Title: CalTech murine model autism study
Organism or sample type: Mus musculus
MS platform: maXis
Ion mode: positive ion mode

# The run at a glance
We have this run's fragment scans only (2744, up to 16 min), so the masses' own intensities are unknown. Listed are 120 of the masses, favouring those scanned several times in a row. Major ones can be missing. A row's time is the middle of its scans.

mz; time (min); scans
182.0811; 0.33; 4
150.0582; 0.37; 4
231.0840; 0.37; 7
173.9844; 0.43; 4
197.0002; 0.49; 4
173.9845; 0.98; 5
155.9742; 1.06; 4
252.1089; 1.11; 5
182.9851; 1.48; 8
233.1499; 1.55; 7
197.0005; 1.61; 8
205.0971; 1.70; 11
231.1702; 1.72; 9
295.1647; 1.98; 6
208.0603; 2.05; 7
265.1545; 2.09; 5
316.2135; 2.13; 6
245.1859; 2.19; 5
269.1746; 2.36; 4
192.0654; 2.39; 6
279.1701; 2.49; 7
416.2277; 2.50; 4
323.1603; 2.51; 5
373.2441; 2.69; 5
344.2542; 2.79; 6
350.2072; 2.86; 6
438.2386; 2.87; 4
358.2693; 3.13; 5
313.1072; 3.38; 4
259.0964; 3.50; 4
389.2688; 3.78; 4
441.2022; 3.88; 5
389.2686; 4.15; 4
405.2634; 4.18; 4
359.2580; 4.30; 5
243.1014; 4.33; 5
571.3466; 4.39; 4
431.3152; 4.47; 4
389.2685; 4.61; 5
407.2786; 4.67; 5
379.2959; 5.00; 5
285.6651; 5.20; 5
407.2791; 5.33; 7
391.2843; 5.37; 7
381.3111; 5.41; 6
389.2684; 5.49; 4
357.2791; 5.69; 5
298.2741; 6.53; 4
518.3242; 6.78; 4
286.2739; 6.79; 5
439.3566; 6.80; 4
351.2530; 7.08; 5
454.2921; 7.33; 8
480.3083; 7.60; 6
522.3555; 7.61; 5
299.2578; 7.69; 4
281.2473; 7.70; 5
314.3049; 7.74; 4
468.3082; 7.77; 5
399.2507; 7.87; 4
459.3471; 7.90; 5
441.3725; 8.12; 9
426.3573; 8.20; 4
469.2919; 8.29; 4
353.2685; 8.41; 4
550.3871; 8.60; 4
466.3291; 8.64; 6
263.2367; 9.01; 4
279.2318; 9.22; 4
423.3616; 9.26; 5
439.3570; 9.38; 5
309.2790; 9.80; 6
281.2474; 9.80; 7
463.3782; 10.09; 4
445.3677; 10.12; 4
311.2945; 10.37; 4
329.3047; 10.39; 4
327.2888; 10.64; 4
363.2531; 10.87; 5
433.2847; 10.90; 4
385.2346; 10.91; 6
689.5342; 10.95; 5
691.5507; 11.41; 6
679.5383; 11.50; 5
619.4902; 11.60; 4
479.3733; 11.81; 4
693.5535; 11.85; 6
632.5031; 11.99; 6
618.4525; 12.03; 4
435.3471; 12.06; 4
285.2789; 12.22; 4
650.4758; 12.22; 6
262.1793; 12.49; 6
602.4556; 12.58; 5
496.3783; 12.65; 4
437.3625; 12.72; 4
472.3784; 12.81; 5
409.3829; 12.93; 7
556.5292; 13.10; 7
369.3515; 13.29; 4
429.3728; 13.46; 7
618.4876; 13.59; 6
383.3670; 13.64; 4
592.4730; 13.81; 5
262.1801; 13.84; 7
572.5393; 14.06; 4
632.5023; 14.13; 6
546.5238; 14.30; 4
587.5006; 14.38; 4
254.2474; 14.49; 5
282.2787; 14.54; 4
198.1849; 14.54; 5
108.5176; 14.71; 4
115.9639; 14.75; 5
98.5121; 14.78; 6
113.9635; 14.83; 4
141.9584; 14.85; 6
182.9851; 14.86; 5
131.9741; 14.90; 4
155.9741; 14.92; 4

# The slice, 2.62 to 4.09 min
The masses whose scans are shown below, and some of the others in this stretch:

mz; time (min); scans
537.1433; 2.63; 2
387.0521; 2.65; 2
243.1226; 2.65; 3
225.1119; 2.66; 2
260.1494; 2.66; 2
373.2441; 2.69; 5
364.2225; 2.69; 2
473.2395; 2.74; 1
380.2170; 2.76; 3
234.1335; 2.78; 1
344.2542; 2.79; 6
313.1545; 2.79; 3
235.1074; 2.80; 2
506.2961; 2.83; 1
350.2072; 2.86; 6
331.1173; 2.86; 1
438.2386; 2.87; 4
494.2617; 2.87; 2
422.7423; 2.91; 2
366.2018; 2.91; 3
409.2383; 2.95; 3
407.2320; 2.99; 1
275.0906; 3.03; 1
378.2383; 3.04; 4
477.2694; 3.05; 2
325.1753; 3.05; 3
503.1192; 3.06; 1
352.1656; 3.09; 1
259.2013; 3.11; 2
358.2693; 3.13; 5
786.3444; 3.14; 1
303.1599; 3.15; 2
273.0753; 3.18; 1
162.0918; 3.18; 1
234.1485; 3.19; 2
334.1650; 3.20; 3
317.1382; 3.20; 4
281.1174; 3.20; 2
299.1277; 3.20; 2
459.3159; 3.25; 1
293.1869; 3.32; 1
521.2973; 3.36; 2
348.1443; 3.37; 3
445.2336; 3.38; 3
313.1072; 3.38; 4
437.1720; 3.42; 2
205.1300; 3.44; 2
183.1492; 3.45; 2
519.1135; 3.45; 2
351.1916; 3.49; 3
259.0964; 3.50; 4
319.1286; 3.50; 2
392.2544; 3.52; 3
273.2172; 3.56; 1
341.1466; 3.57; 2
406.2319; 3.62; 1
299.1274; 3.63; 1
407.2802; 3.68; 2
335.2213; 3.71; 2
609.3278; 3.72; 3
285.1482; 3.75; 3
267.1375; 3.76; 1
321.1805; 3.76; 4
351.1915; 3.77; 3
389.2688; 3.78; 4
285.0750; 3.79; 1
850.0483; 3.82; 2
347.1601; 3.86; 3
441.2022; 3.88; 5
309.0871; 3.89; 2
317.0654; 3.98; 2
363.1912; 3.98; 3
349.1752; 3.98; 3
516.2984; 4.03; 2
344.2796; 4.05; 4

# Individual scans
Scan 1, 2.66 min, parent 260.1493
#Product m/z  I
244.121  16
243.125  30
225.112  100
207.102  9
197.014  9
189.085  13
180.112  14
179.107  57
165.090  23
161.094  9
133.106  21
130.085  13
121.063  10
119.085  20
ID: The ion is C12H22NO5+.
Fragment ions: 119.085: C9H11+; 130.085: C6H12NO2+ (C6H10O3 lost); 165.090: C10H13O2+; 179.107: C11H15O2+; 207.102: C12H15O3+ (2 H2O + NH3 lost); 225.112: C12H17O4+ (H2O + NH3 lost)

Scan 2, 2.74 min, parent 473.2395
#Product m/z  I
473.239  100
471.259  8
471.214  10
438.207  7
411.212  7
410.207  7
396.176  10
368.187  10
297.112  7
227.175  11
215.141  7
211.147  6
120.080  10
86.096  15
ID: Tentative composition C24H33N4O6+. The call may need more than this one scan.

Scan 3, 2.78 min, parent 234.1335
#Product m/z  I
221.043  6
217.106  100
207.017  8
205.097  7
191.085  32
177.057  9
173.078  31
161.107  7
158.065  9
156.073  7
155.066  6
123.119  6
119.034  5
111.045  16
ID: The ion is C10H20NO5+.
Fragment ions: 119.034: C4H7O4+ (C6H13NO lost); 217.106: C10H17O5+ (NH3 lost)

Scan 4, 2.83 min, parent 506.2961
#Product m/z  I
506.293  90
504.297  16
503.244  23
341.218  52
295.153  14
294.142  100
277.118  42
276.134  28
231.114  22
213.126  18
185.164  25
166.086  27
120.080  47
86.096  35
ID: Tentative composition C24H44NO10+. The call may need more than this one scan.

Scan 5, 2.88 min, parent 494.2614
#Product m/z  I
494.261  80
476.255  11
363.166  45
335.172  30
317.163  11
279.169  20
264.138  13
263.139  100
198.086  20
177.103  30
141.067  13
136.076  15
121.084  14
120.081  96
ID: Ion C23H36N5O7+, likely [M+H]+ of C23H35N5O7; structure open.
Fragment ions: 120.081: C8H10N+; 136.076: C8H10NO+; 141.067: C6H9N2O2+; 177.103: C10H13N2O+; 198.086: C8H12N3O3+; 263.139: C14H19N2O3+; 264.138: C18H18NO+; 279.169: C13H21N5O2+•; 317.163: C18H23NO4+•; 335.172: C16H23N4O4+ (C7H13NO3 lost); 363.166: C17H23N4O5+ (C6H13NO2 lost); 494.261: C23H36N5O7+ (precursor)

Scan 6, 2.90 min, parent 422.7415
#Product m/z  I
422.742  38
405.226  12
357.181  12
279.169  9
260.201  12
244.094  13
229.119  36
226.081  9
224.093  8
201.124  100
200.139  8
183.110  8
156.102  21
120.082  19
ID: By mass alone: 156.102 C8H14NO2+.

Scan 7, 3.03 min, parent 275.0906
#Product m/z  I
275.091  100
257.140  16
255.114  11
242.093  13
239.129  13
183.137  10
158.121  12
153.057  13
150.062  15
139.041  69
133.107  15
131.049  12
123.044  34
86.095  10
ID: By mass alone: 131.049 C9H7O+, 123.044 C7H7O2+.

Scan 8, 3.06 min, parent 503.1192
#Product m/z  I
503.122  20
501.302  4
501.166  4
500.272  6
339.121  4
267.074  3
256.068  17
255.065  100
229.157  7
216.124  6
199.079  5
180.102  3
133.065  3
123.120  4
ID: Ion C24H23O12+, likely [M+H]+ of C24H22O12; structure open.
Fragment ions: 255.065: C15H11O4+; 503.122: C24H23O12+ (precursor)

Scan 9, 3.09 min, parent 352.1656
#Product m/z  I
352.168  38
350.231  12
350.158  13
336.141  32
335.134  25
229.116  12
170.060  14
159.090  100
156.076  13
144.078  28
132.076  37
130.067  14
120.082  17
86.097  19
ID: The ion is C20H22N3O3+.

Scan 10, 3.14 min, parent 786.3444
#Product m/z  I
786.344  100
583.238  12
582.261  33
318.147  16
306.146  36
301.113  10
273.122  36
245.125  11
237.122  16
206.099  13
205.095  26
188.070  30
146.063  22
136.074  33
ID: Unassigned.

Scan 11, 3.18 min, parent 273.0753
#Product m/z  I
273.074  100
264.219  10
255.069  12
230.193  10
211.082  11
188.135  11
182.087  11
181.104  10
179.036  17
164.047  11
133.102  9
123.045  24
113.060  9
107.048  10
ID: By mass alone: 133.102 C10H13+.

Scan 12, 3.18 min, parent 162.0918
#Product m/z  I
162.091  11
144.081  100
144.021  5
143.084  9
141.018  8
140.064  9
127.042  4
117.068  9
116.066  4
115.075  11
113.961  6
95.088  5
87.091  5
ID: The ion is C10H12NO+. This scan alone may not settle the call.
Chance of each structure for C10H11NO [M+H]+: 0.30 Indole-3-ethanol, OCCc1c[nH]c2ccccc12; 0.08 Dereplicator Identification - Pediculine, CC1C=C(CO)c2ccncc21; 0.62 something else
Fragment ions: 144.081: C10H10N+ (H2O lost); 162.091: C10H12NO+ (precursor)

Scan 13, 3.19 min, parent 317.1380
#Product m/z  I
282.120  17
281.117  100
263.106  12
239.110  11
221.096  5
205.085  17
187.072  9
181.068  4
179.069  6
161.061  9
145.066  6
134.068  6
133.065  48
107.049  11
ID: Ion C18H21O5+, likely [M+H]+ of C18H20O5; structure open.
Fragment ions: 107.049: C7H7O+; 133.065: C9H9O+ (C9H12O4 lost); 205.085: C12H13O3+ (C6H8O2 lost); 221.096: C16H13O+; 263.106: C18H15O2+ (3 H2O lost); 281.117: C18H17O3+ (2 H2O lost)

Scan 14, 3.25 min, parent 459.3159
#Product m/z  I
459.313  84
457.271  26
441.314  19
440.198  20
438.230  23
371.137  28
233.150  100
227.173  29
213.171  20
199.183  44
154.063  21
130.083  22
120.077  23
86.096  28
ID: By mass alone: 86.096 C5H12N+. Possible markers: 86.096 (leucine or isoleucine immonium).

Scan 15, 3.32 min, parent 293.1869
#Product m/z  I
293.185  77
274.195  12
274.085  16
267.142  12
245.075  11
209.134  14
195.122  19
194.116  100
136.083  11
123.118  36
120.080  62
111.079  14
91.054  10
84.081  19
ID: By mass alone: 120.080 C8H10N+, 91.054 C7H7+, 84.081 C5H10N+. Possible markers: 120.080 (phenylalanine immonium), 84.081 (lysine or pipecolate immonium).

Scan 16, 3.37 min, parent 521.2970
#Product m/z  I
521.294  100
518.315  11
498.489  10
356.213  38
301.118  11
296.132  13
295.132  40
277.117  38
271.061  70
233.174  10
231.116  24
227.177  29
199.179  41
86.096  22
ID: Tentative composition C26H41N4O7+.

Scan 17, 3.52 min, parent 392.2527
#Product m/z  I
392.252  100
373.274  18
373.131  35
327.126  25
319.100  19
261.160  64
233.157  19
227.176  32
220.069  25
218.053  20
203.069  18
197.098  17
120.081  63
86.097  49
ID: By mass alone: 120.081 C8H10N+. Possible markers: 120.081 (phenylalanine immonium).

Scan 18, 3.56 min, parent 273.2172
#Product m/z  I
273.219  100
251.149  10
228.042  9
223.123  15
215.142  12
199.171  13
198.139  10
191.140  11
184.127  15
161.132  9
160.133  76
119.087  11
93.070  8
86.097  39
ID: By mass alone: 160.133 C8H18NO2+, 93.070 C7H9+.

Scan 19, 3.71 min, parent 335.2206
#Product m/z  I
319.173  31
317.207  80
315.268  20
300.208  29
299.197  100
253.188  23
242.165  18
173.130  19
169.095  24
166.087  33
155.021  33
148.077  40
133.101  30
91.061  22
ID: Tentative composition C20H31O4+. This scan alone may not settle the call. Much of the strong signal is not assigned to this ion.

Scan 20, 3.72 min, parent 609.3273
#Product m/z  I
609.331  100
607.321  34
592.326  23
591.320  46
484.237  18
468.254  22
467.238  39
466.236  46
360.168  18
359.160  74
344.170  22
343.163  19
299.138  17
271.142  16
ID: Ion C33H45N4O7+, likely [M+H]+ of C33H44N4O7; structure open. Likely class: Tetrapyrroles and derivatives.
Fragment ions: 271.142: C13H21NO5+•; 299.138: C17H19N2O3+; 343.163: C16H25NO7+•; 344.170: C16H26NO7+; 359.160: C19H23N2O5+; 360.168: C19H24N2O5+•; 466.236: C28H34O6+•; 468.254: C31H34NO3+; 609.331: C33H45N4O7+ (precursor)

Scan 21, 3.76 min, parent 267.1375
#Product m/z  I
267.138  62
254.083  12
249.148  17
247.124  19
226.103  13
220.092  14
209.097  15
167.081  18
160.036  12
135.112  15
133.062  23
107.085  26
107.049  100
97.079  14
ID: Tentative composition C18H19O2+.

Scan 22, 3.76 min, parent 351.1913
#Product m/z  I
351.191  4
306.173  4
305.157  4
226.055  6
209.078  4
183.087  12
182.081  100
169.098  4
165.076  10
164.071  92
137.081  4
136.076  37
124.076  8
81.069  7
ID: Tentative composition C18H27N2O5+. This ion alone may not settle the call.
Fragment ions: 81.069: C6H9+; 124.076: C7H10NO+; 136.076: C8H10NO+; 164.071: C9H10NO2+ (C9H17NO3 lost); 182.081: C9H12NO3+ (C9H15NO2 lost); 351.191: C18H27N2O5+ (precursor)

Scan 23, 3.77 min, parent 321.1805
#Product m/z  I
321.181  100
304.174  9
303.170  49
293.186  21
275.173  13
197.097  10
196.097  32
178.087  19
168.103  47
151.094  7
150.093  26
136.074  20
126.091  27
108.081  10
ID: Tentative composition C17H25N2O4+. This scan alone may not settle the call.

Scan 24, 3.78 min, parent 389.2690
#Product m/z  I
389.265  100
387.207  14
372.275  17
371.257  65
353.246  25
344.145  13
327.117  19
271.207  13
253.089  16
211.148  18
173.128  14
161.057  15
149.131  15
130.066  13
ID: By mass alone: 173.128 C8H17N2O2+.

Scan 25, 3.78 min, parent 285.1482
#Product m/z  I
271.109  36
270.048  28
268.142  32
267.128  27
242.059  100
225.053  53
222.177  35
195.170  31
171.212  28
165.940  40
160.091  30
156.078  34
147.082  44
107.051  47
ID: The ion is C18H21O3+. This scan alone may not settle the call.

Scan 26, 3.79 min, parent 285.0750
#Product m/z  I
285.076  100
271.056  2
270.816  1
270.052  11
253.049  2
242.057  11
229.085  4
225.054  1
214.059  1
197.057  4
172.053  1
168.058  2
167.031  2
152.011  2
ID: The ion is C16H13O5+.
Chance of each structure for C16H12O5 [M+H]+: 0.07 Prunetin, COc1cc(O)c2c(=O)c(-c3ccc(O)cc3)coc2c1; 0.04 Glycitein, COc1cc2c(=O)c(-c3ccc(O)cc3)coc2cc1O; 0.89 something else
Fragment ions: 152.011: C7H4O4+•; 168.058: C12H8O+•; 172.053: C11H8O2+•; 225.054: C14H9O3+ (C2H4O2 lost); 229.085: C14H13O3+ (C2O2 lost); 242.057: C14H10O4+•; 253.049: C15H9O4+ (CH4O lost); 270.052: C15H10O5+•; 285.076: C16H13O5+ (precursor)

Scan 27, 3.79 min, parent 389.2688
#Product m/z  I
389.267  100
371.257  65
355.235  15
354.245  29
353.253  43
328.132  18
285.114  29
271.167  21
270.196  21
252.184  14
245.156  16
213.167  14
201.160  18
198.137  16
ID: Tentative composition C24H37O4+.

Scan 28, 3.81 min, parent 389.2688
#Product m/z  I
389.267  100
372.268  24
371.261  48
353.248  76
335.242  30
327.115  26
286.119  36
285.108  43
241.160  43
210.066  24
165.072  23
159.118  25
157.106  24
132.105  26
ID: Ion C24H37O4+, likely [M+H]+ of C24H36O4; structure open.

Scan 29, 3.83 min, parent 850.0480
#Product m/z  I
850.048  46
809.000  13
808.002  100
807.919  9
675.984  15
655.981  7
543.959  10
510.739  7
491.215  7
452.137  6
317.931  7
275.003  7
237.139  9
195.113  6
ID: Losses from the precursor: C3H6 to 808.002.

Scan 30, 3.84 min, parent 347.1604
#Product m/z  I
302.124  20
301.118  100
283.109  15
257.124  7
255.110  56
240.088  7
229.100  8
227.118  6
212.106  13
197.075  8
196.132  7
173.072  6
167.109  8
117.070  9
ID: Tentative composition C18H23N2O5+. This scan alone may not settle the call.
Fragment ions: 117.070: C9H9+; 212.106: C14H14NO+ (C4H9NO4 lost); 227.118: C14H15N2O+ (C4H8O4 lost); 255.110: C12H17NO5+•; 301.118: C16H17N2O4+ (C2H6O lost)

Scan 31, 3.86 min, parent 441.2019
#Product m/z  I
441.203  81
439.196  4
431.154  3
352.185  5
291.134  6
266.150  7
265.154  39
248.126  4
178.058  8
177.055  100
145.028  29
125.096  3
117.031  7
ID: [M+H]+ of C24H28N2O6, probably Diferuloyl putrescine, COc1cc(C=CC(=O)NCCCCNC(=O)C=Cc2ccc(O)c(OC)c2)ccc1O.
Chance of each structure for C24H28N2O6 [M+H]+: 0.82 Diferuloyl putrescine, COc1cc(C=CC(=O)NCCCCNC(=O)C=Cc2ccc(O)c(OC)c2)ccc1O; 0.18 something else
Fragment ions: 145.028: C9H5O2+; 177.055: C10H9O3+ feruloyl acylium; 265.154: C14H21N2O3+ (C10H8O3 lost); 291.134: C15H19N2O4+ (C9H10O2 lost); 441.203: C24H29N2O6+ (precursor)

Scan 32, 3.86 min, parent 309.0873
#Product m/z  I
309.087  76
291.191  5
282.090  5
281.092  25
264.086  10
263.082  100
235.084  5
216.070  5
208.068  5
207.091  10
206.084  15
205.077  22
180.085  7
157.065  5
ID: Tentative composition C17H13N2O4+. This scan alone may not settle the call.

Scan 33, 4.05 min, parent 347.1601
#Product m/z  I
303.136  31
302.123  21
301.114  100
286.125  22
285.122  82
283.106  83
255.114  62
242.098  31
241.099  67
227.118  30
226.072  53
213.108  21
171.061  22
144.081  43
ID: Tentative composition C18H23N2O5+.

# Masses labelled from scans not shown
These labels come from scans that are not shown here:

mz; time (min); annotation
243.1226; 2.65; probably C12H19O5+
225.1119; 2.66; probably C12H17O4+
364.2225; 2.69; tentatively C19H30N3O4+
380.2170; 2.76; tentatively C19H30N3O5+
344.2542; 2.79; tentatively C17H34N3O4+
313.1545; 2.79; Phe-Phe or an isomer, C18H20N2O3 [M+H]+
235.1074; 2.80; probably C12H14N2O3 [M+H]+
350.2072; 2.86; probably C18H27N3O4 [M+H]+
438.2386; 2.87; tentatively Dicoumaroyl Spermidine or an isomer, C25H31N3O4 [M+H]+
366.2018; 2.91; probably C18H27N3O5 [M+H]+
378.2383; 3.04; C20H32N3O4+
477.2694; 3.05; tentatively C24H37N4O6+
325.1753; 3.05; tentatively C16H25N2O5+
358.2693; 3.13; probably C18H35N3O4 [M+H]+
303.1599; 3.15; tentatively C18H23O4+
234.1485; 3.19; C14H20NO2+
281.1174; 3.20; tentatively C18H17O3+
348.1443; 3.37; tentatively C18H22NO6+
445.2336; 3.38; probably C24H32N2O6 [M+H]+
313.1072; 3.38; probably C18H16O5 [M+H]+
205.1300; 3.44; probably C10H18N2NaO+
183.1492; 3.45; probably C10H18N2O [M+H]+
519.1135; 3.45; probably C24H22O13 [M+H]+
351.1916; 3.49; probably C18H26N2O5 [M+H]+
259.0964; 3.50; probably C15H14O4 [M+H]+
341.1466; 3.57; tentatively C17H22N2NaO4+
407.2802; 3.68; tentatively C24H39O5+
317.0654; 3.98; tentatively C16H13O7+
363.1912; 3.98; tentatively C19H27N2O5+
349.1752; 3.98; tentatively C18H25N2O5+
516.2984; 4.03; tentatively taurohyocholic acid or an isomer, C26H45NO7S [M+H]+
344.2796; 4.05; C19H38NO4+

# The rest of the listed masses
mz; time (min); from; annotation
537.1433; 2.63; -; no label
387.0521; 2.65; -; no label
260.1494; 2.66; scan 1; C12H22NO5+
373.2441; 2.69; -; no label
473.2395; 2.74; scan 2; tentatively C24H33N4O6+
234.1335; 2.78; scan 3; C10H20NO5+
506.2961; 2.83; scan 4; tentatively C24H44NO10+
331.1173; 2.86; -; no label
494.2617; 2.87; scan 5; probably C23H35N5O7 [M+H]+
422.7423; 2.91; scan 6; no label
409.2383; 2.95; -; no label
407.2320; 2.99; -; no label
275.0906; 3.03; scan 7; no label
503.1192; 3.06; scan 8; probably C24H22O12 [M+H]+
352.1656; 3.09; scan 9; probably C20H22N3O3+
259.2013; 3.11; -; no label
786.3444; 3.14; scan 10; no label
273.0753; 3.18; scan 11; no label
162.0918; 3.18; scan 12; probably C10H12NO+
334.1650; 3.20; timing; probably [M+NH4]+ of the molecule that gives 317.1382 (C18H20O5)
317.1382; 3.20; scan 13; probably C18H20O5 [M+H]+
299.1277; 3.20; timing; probably [M+H-H2O]+ of the molecule that gives 317.1382 (C18H20O5)
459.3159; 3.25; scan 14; no label
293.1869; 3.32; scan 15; no label
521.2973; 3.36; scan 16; tentatively C26H41N4O7+
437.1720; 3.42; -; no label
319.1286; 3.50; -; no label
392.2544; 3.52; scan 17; no label
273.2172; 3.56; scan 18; no label
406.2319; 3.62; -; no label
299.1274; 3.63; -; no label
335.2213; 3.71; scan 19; tentatively C20H31O4+ (the spectrum may be mixed)
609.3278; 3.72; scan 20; probably C33H44N4O7 [M+H]+
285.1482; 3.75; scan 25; probably C18H21O3+
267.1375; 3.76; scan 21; tentatively C18H19O2+
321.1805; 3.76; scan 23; tentatively C17H25N2O4+
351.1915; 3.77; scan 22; tentatively C18H27N2O5+
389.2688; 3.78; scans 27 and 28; probably C24H36O4 [M+H]+
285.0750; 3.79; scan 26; C16H13O5+
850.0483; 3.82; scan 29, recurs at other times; no label (perhaps background, or a peak's tail)
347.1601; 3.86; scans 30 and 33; tentatively C18H23N2O5+
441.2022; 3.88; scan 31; likely Diferuloyl putrescine, C24H28N2O6 [M+H]+
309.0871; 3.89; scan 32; tentatively C17H13N2O4+

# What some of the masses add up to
- At 3.20 min, 3 masses probably come from one molecule, C18H20O5: 317.1382 [M+H]+, 334.1650 [M+NH4]+ and 299.1277 [M+H-H2O]+.